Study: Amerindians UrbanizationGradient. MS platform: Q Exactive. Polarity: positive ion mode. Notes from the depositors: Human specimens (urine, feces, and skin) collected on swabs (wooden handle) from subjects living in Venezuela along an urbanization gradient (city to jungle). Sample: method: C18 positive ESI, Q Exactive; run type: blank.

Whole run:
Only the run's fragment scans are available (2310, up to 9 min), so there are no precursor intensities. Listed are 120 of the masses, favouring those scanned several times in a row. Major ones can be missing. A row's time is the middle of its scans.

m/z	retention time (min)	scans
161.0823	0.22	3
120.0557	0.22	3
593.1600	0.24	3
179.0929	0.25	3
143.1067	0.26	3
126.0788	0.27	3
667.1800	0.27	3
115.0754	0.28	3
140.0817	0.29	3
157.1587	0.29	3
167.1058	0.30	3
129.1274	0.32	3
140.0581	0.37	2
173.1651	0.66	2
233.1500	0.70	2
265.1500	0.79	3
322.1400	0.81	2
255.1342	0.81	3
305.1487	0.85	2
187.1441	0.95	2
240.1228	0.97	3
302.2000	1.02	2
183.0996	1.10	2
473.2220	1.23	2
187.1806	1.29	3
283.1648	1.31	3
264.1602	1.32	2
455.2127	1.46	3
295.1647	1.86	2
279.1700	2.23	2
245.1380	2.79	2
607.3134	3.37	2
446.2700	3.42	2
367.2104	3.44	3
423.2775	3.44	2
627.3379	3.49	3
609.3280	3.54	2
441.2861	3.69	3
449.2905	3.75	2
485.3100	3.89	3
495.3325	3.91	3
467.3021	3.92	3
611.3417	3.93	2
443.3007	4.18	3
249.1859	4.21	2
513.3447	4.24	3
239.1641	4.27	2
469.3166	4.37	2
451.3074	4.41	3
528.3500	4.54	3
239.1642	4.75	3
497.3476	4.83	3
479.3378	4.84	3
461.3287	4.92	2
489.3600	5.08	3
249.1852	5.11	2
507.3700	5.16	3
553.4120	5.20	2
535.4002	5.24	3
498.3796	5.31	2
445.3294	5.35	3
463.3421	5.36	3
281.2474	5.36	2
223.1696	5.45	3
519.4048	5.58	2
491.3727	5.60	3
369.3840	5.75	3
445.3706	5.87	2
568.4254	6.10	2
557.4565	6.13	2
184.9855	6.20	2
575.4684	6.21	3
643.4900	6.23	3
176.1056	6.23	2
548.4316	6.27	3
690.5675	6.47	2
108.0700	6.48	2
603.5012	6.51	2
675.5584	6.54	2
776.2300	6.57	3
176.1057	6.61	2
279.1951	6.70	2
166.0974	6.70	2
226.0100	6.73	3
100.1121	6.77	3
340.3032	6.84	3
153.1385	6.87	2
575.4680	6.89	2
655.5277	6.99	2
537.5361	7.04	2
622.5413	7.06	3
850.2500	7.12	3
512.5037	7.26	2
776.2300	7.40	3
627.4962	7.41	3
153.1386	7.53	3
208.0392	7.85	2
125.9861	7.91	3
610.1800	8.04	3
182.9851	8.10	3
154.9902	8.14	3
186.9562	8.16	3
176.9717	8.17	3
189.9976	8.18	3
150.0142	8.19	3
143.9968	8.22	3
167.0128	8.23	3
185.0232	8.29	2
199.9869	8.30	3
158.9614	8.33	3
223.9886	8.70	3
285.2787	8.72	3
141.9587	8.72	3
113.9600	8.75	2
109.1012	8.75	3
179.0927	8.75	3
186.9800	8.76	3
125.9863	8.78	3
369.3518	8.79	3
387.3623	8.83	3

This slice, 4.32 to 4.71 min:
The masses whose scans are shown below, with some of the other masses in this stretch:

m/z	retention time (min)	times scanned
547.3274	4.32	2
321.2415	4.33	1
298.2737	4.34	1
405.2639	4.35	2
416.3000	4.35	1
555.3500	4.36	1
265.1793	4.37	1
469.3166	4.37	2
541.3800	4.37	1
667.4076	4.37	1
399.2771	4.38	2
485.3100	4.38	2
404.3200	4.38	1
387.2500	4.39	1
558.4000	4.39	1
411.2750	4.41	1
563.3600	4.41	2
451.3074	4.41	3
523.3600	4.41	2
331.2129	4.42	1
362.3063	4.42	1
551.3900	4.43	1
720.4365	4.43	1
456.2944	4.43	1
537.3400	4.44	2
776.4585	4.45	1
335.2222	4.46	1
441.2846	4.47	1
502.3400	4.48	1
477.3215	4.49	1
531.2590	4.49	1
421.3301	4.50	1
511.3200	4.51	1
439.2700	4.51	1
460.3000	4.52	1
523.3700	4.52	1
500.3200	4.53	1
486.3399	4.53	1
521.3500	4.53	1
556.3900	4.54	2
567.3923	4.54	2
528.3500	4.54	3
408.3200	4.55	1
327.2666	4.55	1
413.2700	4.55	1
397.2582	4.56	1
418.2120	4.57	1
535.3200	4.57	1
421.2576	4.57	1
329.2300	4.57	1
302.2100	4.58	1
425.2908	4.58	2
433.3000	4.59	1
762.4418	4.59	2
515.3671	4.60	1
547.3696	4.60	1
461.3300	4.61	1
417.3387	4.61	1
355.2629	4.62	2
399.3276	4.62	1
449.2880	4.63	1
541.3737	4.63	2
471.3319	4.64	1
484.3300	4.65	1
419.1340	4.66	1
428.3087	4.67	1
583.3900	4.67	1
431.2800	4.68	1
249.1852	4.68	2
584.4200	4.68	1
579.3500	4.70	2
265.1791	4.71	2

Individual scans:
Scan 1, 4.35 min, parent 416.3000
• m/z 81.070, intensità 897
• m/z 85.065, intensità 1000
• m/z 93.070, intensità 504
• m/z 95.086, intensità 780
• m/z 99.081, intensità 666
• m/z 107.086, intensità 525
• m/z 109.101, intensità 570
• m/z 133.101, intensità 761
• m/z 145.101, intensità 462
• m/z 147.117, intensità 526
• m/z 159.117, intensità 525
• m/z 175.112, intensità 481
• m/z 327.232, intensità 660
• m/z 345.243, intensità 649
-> Low-mass fragments fit 159.117 C12H15+, 147.117 C11H15+, 145.101 C11H13+, 109.101 C8H13+, 107.086 C8H11+, 95.086 C7H11+, 93.070 C7H9+, 81.070 C6H9+. Tentative formulas, best first: C22H42NO6+, score 0.48.

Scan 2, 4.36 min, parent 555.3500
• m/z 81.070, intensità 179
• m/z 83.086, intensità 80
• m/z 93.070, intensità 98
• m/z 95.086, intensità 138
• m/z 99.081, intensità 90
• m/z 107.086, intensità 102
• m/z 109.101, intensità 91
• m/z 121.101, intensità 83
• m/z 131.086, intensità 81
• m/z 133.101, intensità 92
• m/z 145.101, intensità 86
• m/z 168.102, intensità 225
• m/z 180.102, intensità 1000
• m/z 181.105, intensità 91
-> Tentative composition C30H51O9+. Another ion of the same compound would help confirm this. Much of the strong signal is not assigned to this ion.

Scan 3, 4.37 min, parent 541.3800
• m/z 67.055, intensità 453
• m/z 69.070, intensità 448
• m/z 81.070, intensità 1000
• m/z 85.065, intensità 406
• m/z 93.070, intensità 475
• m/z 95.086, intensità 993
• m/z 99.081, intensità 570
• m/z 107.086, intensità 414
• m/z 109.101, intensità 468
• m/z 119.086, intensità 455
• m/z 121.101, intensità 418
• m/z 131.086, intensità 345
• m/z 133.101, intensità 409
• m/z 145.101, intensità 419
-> Low-mass fragments fit 145.101 C11H13+, 131.086 C10H11+, 119.086 C9H11+, 109.101 C8H13+, 107.086 C8H11+, 95.086 C7H11+, 93.070 C7H9+, 81.070 C6H9+, 69.070 C5H9+, 67.055 C5H7+. Tentative formulas, best first: C34H54O3P+, score 0.08.

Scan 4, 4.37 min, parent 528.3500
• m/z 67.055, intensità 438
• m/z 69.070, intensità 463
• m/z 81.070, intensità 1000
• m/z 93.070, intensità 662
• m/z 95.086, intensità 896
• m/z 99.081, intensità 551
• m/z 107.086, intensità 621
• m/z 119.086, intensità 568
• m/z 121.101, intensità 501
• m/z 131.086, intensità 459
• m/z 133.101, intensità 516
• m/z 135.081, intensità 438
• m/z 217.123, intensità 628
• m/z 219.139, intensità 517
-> Likely formula C28H46O8 ([M+NH4]+, ion C28H50NO8+). Confidence 0.89.
Peak assignments:
67.055 C5H7+
69.070 C5H9+
81.070 C6H9+
93.070 C7H9+
95.086 C7H11+
99.081 C6H11O+
107.086 C8H11+
119.086 C9H11+
131.086 C10H11+
135.081 C9H11O+
217.123 C14H17O2+
219.139 C14H19O2+

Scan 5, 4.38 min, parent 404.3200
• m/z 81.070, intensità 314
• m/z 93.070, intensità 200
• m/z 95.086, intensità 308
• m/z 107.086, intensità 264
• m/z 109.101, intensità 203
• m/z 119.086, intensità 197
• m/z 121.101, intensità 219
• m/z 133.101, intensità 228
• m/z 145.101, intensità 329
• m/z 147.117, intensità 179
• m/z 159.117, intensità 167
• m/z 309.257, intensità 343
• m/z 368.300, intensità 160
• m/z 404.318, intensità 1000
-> Precursor loses 2 H2O to 368.300. Low-mass fragments fit 159.117 C12H15+, 147.117 C11H15+, 145.101 C11H13+, 119.086 C9H11+, 109.101 C8H13+, 107.086 C8H11+, 95.086 C7H11+, 93.070 C7H9+, 81.070 C6H9+.

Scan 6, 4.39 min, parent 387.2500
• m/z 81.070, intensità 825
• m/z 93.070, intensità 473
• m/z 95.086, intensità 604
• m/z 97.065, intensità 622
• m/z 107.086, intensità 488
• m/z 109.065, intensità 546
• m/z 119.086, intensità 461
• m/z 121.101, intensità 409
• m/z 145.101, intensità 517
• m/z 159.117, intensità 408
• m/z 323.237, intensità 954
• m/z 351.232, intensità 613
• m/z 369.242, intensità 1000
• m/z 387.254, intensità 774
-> Composition C24H35O4+; not identified further. Confidence 0.91. Class: Steroids and steroid derivatives. A better scan would help confirm this.
Peak assignments:
81.070 C6H9+
93.070 C7H9+
95.086 C7H11+
97.065 C6H9O+
107.086 C8H11+
109.065 C7H9O+
119.086 C9H11+
145.101 C11H13+
159.117 C12H15+
323.237 C23H31O+
351.232 C24H31O2+
369.242 C24H33O3+
387.254 C24H35O4+ precursor

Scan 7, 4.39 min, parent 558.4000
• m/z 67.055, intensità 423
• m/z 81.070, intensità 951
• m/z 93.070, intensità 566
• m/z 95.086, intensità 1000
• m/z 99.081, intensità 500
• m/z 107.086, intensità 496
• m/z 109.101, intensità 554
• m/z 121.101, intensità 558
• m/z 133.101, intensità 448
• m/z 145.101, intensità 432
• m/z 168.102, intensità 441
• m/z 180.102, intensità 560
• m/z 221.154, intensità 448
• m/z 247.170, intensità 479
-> Low-mass fragments fit 145.101 C11H13+, 109.101 C8H13+, 107.086 C8H11+, 95.086 C7H11+, 93.070 C7H9+, 81.070 C6H9+, 67.055 C5H7+. Tentative formulas, best first: C30H56NO8+, score 0.41. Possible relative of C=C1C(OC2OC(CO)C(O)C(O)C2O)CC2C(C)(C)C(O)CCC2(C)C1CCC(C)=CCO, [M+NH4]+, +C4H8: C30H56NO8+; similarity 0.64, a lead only.

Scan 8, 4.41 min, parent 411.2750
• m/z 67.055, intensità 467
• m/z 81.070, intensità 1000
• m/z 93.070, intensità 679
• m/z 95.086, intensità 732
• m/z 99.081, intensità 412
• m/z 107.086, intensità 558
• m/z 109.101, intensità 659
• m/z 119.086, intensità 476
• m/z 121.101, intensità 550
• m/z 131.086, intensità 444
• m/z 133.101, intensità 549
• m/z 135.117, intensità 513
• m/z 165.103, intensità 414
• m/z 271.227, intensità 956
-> Tentative composition C23H39O6+. Confidence 0.59.
Peak assignments:
67.055 C5H7+
81.070 C6H9+
93.070 C7H9+
95.086 C7H11+
99.081 C6H11O+
107.086 C8H11+
109.101 C8H13+
119.086 C9H11+
131.086 C10H11+
135.117 C10H15+
271.227 C16H31O3+

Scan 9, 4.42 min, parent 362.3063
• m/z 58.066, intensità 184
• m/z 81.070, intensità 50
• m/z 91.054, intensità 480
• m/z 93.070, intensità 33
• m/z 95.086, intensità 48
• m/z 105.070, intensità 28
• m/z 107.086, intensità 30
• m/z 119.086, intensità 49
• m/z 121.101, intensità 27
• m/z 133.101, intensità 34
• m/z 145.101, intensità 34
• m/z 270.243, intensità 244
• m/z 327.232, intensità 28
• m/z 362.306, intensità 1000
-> Likely C[N+](C)(CCCCCCCCCCCCCC(=O)O)Cc1ccccc1 or a close isomer (C23H40NO2, [M]+). Confidence 0.75. Class: Benzene and substituted derivatives.
Peak assignments:
58.066 C3H8N+
81.070 C6H9+
91.054 C7H7+
93.070 C7H9+
95.086 C7H11+
105.070 C8H9+
107.086 C8H11+
119.086 C9H11+
145.101 C11H13+
270.243 C16H32NO2+
362.306 C23H40NO2+ precursor

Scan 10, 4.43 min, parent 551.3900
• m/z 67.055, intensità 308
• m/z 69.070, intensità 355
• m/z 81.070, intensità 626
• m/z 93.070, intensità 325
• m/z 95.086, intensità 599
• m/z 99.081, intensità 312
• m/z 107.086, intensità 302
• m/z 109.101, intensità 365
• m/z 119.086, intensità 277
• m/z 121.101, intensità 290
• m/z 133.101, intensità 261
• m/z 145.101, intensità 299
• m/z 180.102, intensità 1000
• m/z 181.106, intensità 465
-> Low-mass fragments fit 145.101 C11H13+, 119.086 C9H11+, 109.101 C8H13+, 107.086 C8H11+, 95.086 C7H11+, 93.070 C7H9+, 81.070 C6H9+, 69.070 C5H9+, 67.055 C5H7+. Tentative formulas, best first: C27H55N2O9+, score 0.13.

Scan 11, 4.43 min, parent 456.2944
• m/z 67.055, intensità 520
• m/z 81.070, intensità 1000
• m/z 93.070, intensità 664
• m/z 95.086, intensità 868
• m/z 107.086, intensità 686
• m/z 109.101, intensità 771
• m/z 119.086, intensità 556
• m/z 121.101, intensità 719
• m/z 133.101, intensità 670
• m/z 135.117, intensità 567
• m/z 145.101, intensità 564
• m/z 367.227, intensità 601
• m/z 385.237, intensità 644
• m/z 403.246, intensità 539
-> Likely formula C24H38O7 ([M+NH4]+, ion C24H42NO7+). Confidence 0.73.
Peak assignments:
67.055 C5H7+
81.070 C6H9+
93.070 C7H9+
95.086 C7H11+
107.086 C8H11+
109.101 C8H13+
119.086 C9H11+
135.117 C10H15+
145.101 C11H13+
367.227 C24H31O3+
385.237 C24H33O4+
403.246 C24H35O5+

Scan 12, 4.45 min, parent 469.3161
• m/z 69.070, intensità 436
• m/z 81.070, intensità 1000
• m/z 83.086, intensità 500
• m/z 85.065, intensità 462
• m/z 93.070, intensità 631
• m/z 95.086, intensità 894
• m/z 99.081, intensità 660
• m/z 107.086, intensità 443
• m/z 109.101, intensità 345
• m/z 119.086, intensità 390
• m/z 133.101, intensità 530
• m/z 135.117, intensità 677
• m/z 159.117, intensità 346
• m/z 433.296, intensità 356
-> Tentative composition C26H45O7+. Another ion of the same compound would help confirm this. Confidence 0.78.
Peak assignments:
69.070 C5H9+
81.070 C6H9+
83.086 C6H11+
85.065 C5H9O+
93.070 C7H9+
95.086 C7H11+
99.081 C6H11O+
107.086 C8H11+
109.101 C8H13+
119.086 C9H11+
135.117 C10H15+
159.117 C12H15+
433.296 C26H41O5+

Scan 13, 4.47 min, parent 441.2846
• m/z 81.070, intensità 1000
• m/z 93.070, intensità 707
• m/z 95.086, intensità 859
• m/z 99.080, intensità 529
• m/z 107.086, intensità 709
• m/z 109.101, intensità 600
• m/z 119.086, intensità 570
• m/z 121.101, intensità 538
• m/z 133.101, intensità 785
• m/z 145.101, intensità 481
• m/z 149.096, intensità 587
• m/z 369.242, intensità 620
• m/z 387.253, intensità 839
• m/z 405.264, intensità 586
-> Likely formula C24H40O7 ([M+H]+, ion C24H41O7+). Confidence 0.90.
Peak assignments:
81.070 C6H9+
93.070 C7H9+
95.086 C7H11+
99.080 C6H11O+
107.086 C8H11+
109.101 C8H13+
119.086 C9H11+
145.101 C11H13+
149.096 C10H13O+
369.242 C24H33O3+
387.253 C24H35O4+
405.264 C24H37O5+

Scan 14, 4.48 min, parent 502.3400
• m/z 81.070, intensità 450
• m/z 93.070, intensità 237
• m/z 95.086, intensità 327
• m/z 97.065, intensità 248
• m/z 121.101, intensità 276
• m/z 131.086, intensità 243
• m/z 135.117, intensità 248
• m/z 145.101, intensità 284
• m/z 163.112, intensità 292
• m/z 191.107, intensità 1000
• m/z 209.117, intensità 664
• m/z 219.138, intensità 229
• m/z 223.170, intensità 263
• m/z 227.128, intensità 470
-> Composition C26H48NO8+; not identified further. Confidence 0.99.
Peak assignments:
81.070 C6H9+
93.070 C7H9+
95.086 C7H11+
97.065 C6H9O+
131.086 C10H11+
135.117 C10H15+
145.101 C11H13+
163.112 C11H15O+
191.107 C12H15O2+
209.117 C12H17O3+
219.138 C14H19O2+
223.170 C14H23O2+
227.128 C12H19O4+

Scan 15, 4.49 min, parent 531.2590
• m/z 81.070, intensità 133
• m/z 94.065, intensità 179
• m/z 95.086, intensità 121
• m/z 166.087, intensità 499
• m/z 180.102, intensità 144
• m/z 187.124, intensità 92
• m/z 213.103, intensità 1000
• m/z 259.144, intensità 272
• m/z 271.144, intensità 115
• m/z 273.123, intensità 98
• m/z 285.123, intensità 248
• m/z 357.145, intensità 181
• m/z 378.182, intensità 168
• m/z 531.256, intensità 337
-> Low-mass fragments fit 95.086 C7H11+, 94.065 C6H8N+, 81.070 C6H9+.

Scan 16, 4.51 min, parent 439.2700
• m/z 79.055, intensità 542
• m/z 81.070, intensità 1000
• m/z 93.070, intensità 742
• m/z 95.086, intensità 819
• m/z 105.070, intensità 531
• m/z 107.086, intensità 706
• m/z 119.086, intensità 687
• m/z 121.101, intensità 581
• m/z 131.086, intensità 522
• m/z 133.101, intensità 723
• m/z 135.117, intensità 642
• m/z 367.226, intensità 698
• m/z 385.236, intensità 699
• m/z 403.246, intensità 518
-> Comes out with scan 11, and the two masses fit one molecule, C24H38O7, as [M+NH4]+ there and [M+H]+ here. The ion is then C24H39O7+.
Peak assignments:
79.055 C6H7+
81.070 C6H9+
93.070 C7H9+
95.086 C7H11+
105.070 C8H9+
107.086 C8H11+
119.086 C9H11+
131.086 C10H11+
135.117 C10H15+
367.226 C24H31O3+
385.236 C24H33O4+
403.246 C24H35O5+

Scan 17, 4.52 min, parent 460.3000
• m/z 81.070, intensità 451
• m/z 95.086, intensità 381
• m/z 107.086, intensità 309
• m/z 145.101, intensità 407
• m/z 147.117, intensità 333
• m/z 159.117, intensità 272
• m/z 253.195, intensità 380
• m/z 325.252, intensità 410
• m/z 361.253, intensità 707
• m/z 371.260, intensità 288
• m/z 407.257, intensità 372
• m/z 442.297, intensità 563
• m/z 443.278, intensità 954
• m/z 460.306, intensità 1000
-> Low-mass fragments fit 159.117 C12H15+, 147.117 C11H15+, 145.101 C11H13+, 107.086 C8H11+, 95.086 C7H11+, 81.070 C6H9+.

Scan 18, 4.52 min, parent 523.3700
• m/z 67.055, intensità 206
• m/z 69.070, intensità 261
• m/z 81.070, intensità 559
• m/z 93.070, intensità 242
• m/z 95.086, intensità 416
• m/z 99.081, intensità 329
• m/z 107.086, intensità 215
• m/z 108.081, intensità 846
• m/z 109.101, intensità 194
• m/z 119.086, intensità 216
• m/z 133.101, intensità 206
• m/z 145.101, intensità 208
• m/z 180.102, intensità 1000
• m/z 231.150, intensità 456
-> Low-mass fragments fit 145.101 C11H13+, 119.086 C9H11+, 109.101 C8H13+, 108.081 C7H10N+, 107.086 C8H11+, 95.086 C7H11+, 93.070 C7H9+, 81.070 C6H9+, 69.070 C5H9+, 67.055 C5H7+.

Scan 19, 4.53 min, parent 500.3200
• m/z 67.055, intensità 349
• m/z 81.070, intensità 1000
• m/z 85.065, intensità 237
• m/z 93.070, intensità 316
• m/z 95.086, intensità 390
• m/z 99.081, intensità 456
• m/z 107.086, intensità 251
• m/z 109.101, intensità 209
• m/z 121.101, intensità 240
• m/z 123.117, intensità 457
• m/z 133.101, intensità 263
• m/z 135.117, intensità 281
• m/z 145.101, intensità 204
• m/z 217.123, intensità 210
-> Tentative composition C26H46NO8+. Confidence 0.87.
Peak assignments:
67.055 C5H7+
81.070 C6H9+
85.065 C5H9O+
93.070 C7H9+
95.086 C7H11+
99.081 C6H11O+
107.086 C8H11+
109.101 C8H13+
123.117 C9H15+
135.117 C10H15+
145.101 C11H13+
217.123 C14H17O2+

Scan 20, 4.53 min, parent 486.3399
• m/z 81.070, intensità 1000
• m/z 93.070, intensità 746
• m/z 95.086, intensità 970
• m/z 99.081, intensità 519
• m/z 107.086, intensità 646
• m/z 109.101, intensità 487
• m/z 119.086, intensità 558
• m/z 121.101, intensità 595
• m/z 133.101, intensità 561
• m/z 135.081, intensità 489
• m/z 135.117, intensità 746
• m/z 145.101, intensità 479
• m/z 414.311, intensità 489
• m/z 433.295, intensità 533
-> Tentative composition C26H48NO7+. Confidence 0.77.
Peak assignments:
81.070 C6H9+
93.070 C7H9+
95.086 C7H11+
99.081 C6H11O+
107.086 C8H11+
109.101 C8H13+
119.086 C9H11+
135.081 C9H11O+
135.117 C10H15+
145.101 C11H13+
433.295 C26H41O5+

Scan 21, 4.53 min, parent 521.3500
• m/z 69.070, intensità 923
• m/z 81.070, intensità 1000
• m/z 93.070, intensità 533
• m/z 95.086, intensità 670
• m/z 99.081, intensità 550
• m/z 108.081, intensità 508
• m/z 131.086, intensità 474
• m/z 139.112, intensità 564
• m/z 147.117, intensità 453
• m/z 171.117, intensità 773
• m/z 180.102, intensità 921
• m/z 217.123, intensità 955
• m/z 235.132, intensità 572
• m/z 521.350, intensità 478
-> Tentative composition C30H49O7+. Another ion of the same compound would help confirm this. Confidence 0.68.
Peak assignments:
69.070 C5H9+
81.070 C6H9+
93.070 C7H9+
95.086 C7H11+
99.081 C6H11O+
131.086 C10H11+
139.112 C9H15O+
147.117 C11H15+
171.117 C13H15+
217.123 C14H17O2+
235.132 C14H19O3+
521.350 C30H49O7+ precursor

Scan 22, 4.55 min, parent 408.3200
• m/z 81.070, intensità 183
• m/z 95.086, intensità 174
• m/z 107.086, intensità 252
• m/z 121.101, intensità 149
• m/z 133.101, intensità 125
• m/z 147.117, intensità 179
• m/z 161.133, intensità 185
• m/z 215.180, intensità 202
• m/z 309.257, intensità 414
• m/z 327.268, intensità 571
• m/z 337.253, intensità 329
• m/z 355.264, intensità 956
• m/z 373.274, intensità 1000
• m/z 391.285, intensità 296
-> Low-mass fragments fit 161.133 C12H17+, 147.117 C11H15+, 107.086 C8H11+, 95.086 C7H11+, 81.070 C6H9+.

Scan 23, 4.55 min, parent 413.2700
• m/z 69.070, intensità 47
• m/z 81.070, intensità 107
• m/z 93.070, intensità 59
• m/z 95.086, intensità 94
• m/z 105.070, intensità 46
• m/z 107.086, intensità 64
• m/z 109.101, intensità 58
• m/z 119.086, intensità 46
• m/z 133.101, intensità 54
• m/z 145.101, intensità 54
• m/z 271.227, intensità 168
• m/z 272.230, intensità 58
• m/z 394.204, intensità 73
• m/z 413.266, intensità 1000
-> Low-mass fragments fit 145.101 C11H13+, 119.086 C9H11+, 109.101 C8H13+, 107.086 C8H11+, 105.070 C8H9+, 95.086 C7H11+, 93.070 C7H9+, 81.070 C6H9+, 69.070 C5H9+.

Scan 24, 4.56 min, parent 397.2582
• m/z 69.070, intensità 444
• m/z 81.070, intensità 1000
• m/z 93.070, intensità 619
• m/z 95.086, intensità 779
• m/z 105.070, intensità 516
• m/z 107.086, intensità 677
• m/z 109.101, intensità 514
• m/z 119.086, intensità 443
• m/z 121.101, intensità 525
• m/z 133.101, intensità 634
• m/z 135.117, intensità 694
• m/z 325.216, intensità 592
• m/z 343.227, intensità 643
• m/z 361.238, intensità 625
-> Likely formula C22H36O6 ([M+H]+, ion C22H37O6+). Confidence 0.71.
Peak assignments:
69.070 C5H9+
81.070 C6H9+
93.070 C7H9+
95.086 C7H11+
105.070 C8H9+
107.086 C8H11+
109.101 C8H13+
119.086 C9H11+
135.117 C10H15+
325.216 C22H29O2+
343.227 C22H31O3+
361.238 C22H33O4+

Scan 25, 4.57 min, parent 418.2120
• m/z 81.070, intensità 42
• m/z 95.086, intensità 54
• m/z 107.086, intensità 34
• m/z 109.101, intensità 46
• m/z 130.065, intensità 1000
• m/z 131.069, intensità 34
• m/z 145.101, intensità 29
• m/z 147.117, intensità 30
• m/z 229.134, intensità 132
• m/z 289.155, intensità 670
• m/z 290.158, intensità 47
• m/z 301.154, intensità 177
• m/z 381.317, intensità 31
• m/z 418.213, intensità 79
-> Likely formula C25H27N3O3 ([M+H]+, ion C25H28N3O3+). Confidence 0.85.
Peak assignments:
81.070 C6H9+
95.086 C7H11+
109.101 C8H13+
130.065 C9H8N+
229.134 C14H17N2O+
289.155 C16H21N2O3+
301.154 C17H21N2O3+
418.213 C25H28N3O3+ precursor

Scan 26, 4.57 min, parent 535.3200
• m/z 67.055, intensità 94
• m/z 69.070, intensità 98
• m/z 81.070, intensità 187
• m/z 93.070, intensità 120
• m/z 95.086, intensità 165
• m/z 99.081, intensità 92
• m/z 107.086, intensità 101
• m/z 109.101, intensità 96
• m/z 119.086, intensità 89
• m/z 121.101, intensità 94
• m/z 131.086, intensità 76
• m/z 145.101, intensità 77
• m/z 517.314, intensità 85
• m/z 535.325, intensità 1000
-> Low-mass fragments fit 145.101 C11H13+, 131.086 C10H11+, 119.086 C9H11+, 109.101 C8H13+, 107.086 C8H11+, 95.086 C7H11+, 93.070 C7H9+, 81.070 C6H9+, 69.070 C5H9+, 67.055 C5H7+.

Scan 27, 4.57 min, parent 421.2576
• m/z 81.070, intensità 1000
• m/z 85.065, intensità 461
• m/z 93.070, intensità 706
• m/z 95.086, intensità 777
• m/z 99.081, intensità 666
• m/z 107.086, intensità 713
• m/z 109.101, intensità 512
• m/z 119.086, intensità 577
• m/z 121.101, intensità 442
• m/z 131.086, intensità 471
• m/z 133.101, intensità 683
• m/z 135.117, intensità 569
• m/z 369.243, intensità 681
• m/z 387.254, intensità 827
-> Tentative composition C24H37O6+. Confidence 0.61.
Peak assignments:
81.070 C6H9+
85.065 C5H9O+
93.070 C7H9+
95.086 C7H11+
99.081 C6H11O+
107.086 C8H11+
109.101 C8H13+
119.086 C9H11+
131.086 C10H11+
135.117 C10H15+

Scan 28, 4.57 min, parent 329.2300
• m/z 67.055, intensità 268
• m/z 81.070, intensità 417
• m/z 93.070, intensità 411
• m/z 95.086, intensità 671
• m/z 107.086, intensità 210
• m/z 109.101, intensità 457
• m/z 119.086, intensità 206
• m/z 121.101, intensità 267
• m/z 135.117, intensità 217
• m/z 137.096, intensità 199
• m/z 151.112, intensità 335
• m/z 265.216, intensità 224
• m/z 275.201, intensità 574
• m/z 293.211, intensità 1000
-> Likely formula C18H32O5 ([M+H]+, ion C18H33O5+). Confidence 0.70. Class: Fatty Acyls.
Peak assignments:
67.055 C5H7+
81.070 C6H9+
93.070 C7H9+
95.086 C7H11+
107.086 C8H11+
109.101 C8H13+
119.086 C9H11+
135.117 C10H15+
137.096 C9H13O+
151.112 C10H15O+
265.216 C17H29O2+
275.201 C18H27O2+
293.211 C18H29O3+

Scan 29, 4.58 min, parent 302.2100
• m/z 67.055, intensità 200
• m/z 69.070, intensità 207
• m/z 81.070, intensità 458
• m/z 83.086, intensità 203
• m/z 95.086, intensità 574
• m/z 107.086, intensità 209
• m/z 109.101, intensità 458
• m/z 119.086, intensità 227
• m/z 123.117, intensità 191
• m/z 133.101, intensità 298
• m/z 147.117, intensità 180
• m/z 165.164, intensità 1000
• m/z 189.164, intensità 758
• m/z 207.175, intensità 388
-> Low-mass fragments fit 165.164 C12H21+, 147.117 C11H15+, 123.117 C9H15+, 119.086 C9H11+, 109.101 C8H13+, 107.086 C8H11+, 95.086 C7H11+, 83.086 C6H11+, 81.070 C6H9+, 69.070 C5H9+, 67.055 C5H7+. Tentative formulas, best first: C19H28NO2+, score 0.39.

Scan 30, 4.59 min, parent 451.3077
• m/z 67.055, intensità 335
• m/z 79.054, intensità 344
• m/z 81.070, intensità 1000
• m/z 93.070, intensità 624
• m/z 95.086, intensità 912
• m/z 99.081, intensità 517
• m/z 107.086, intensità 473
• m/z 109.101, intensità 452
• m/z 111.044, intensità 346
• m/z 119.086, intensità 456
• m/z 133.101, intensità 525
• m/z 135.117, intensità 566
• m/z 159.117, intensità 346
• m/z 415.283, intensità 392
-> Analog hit: Methyl Deoxycholate | COC(=O)CCC(C)C1CCC2C3CCC4CC(O)CCC4(C)C3CC(O)C12C | [M+H]+ | delta +43.9898 | +CO2. Likely C26H42O6, observed as [M+H]+. The formula is firmer than the structure.
Peak assignments:
67.055 C5H7+
79.054 C6H7+
81.070 C6H9+
93.070 C7H9+
95.086 C7H11+
99.081 C6H11O+
107.086 C8H11+
109.101 C8H13+
111.044 C6H7O2+
119.086 C9H11+
135.117 C10H15+
159.117 C12H15+

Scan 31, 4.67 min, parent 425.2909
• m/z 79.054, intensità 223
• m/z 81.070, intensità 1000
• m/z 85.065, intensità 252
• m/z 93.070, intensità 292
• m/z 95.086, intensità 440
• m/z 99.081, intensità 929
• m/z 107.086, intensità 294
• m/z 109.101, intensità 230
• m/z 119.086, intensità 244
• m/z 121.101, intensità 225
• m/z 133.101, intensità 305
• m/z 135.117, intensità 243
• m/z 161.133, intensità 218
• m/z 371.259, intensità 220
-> Likely formula C24H40O6 ([M+H]+, ion C24H41O6+). Confidence 0.77.
Peak assignments:
79.054 C6H7+
81.070 C6H9+
85.065 C5H9O+
93.070 C7H9+
95.086 C7H11+
99.081 C6H11O+
107.086 C8H11+
109.101 C8H13+
119.086 C9H11+
135.117 C10H15+
161.133 C12H17+
371.259 C24H35O3+
Ranked candidates for C24H40O6 [M+H]+:
muqubilone, CC(=O)CCCC(C)(C)C(=O)CCC(C)=CCCC1(C)CCC(C(C)C(=O)O)OO1 (0.23)
CCC1C(CCCCCCC2(C)CC(C)(CC(=O)O)OO2)C2C(O)C(O)C=C(C)C12 (0.04)
not listed (0.73)

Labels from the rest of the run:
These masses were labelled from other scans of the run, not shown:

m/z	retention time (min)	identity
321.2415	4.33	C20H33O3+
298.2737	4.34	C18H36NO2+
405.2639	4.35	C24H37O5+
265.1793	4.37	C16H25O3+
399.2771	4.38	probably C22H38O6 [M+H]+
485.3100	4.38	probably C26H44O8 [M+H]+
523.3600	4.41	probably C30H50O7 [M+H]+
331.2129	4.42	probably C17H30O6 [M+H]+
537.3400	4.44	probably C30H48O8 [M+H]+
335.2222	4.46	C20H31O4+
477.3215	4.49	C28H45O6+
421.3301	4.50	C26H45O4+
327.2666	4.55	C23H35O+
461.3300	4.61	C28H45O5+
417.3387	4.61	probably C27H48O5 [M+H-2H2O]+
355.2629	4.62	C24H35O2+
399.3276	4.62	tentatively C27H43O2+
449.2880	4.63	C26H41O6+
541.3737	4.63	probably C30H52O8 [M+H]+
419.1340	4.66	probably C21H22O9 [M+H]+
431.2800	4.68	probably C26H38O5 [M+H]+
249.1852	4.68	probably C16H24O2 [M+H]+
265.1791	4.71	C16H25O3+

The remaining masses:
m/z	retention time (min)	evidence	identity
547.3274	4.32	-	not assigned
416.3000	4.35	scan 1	not assigned
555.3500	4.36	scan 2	tentatively C30H51O9+ (the spectrum may be mixed)
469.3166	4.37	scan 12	tentatively C26H45O7+
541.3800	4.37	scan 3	not assigned
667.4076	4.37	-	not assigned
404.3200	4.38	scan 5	not assigned
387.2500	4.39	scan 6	probably C24H35O4+
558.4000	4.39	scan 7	not assigned
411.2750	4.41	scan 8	tentatively C23H39O6+
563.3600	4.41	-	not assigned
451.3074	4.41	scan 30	probably C26H42O6 [M+H]+
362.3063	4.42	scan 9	likely C[N+](C)(CCCCCCCCCCCCCC(=O)O)Cc1ccccc1 or an isomer, C23H40NO2 [M]+
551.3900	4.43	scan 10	not assigned
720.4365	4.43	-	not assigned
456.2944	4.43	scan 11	probably C24H38O7 [M+NH4]+
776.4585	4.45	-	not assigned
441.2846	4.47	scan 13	probably C24H40O7 [M+H]+
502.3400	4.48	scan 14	C26H48NO8+
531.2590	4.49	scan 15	not assigned
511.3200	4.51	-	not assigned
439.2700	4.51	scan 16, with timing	probably [M+H]+ of the molecule that gives 456.2944 (C24H38O7)
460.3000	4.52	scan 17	not assigned
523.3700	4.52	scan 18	not assigned
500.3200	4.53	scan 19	tentatively C26H46NO8+
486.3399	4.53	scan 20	tentatively C26H48NO7+
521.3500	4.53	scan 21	tentatively C30H49O7+
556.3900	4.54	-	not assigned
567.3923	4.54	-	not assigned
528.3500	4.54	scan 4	probably C28H46O8 [M+NH4]+
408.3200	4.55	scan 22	not assigned
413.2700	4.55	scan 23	not assigned
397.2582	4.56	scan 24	probably C22H36O6 [M+H]+
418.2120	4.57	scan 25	probably C25H27N3O3 [M+H]+
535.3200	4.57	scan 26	not assigned
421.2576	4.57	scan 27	tentatively C24H37O6+
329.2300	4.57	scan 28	probably C18H32O5 [M+H]+
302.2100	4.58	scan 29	not assigned
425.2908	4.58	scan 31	probably C24H40O6 [M+H]+
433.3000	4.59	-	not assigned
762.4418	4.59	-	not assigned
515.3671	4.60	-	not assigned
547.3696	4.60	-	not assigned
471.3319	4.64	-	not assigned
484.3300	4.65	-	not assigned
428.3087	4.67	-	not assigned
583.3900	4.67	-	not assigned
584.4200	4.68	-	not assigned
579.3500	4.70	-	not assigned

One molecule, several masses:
- At 4.43 min, 2 masses probably come from one molecule, C24H38O7: 456.2944 [M+NH4]+ and 439.2700 [M+H]+.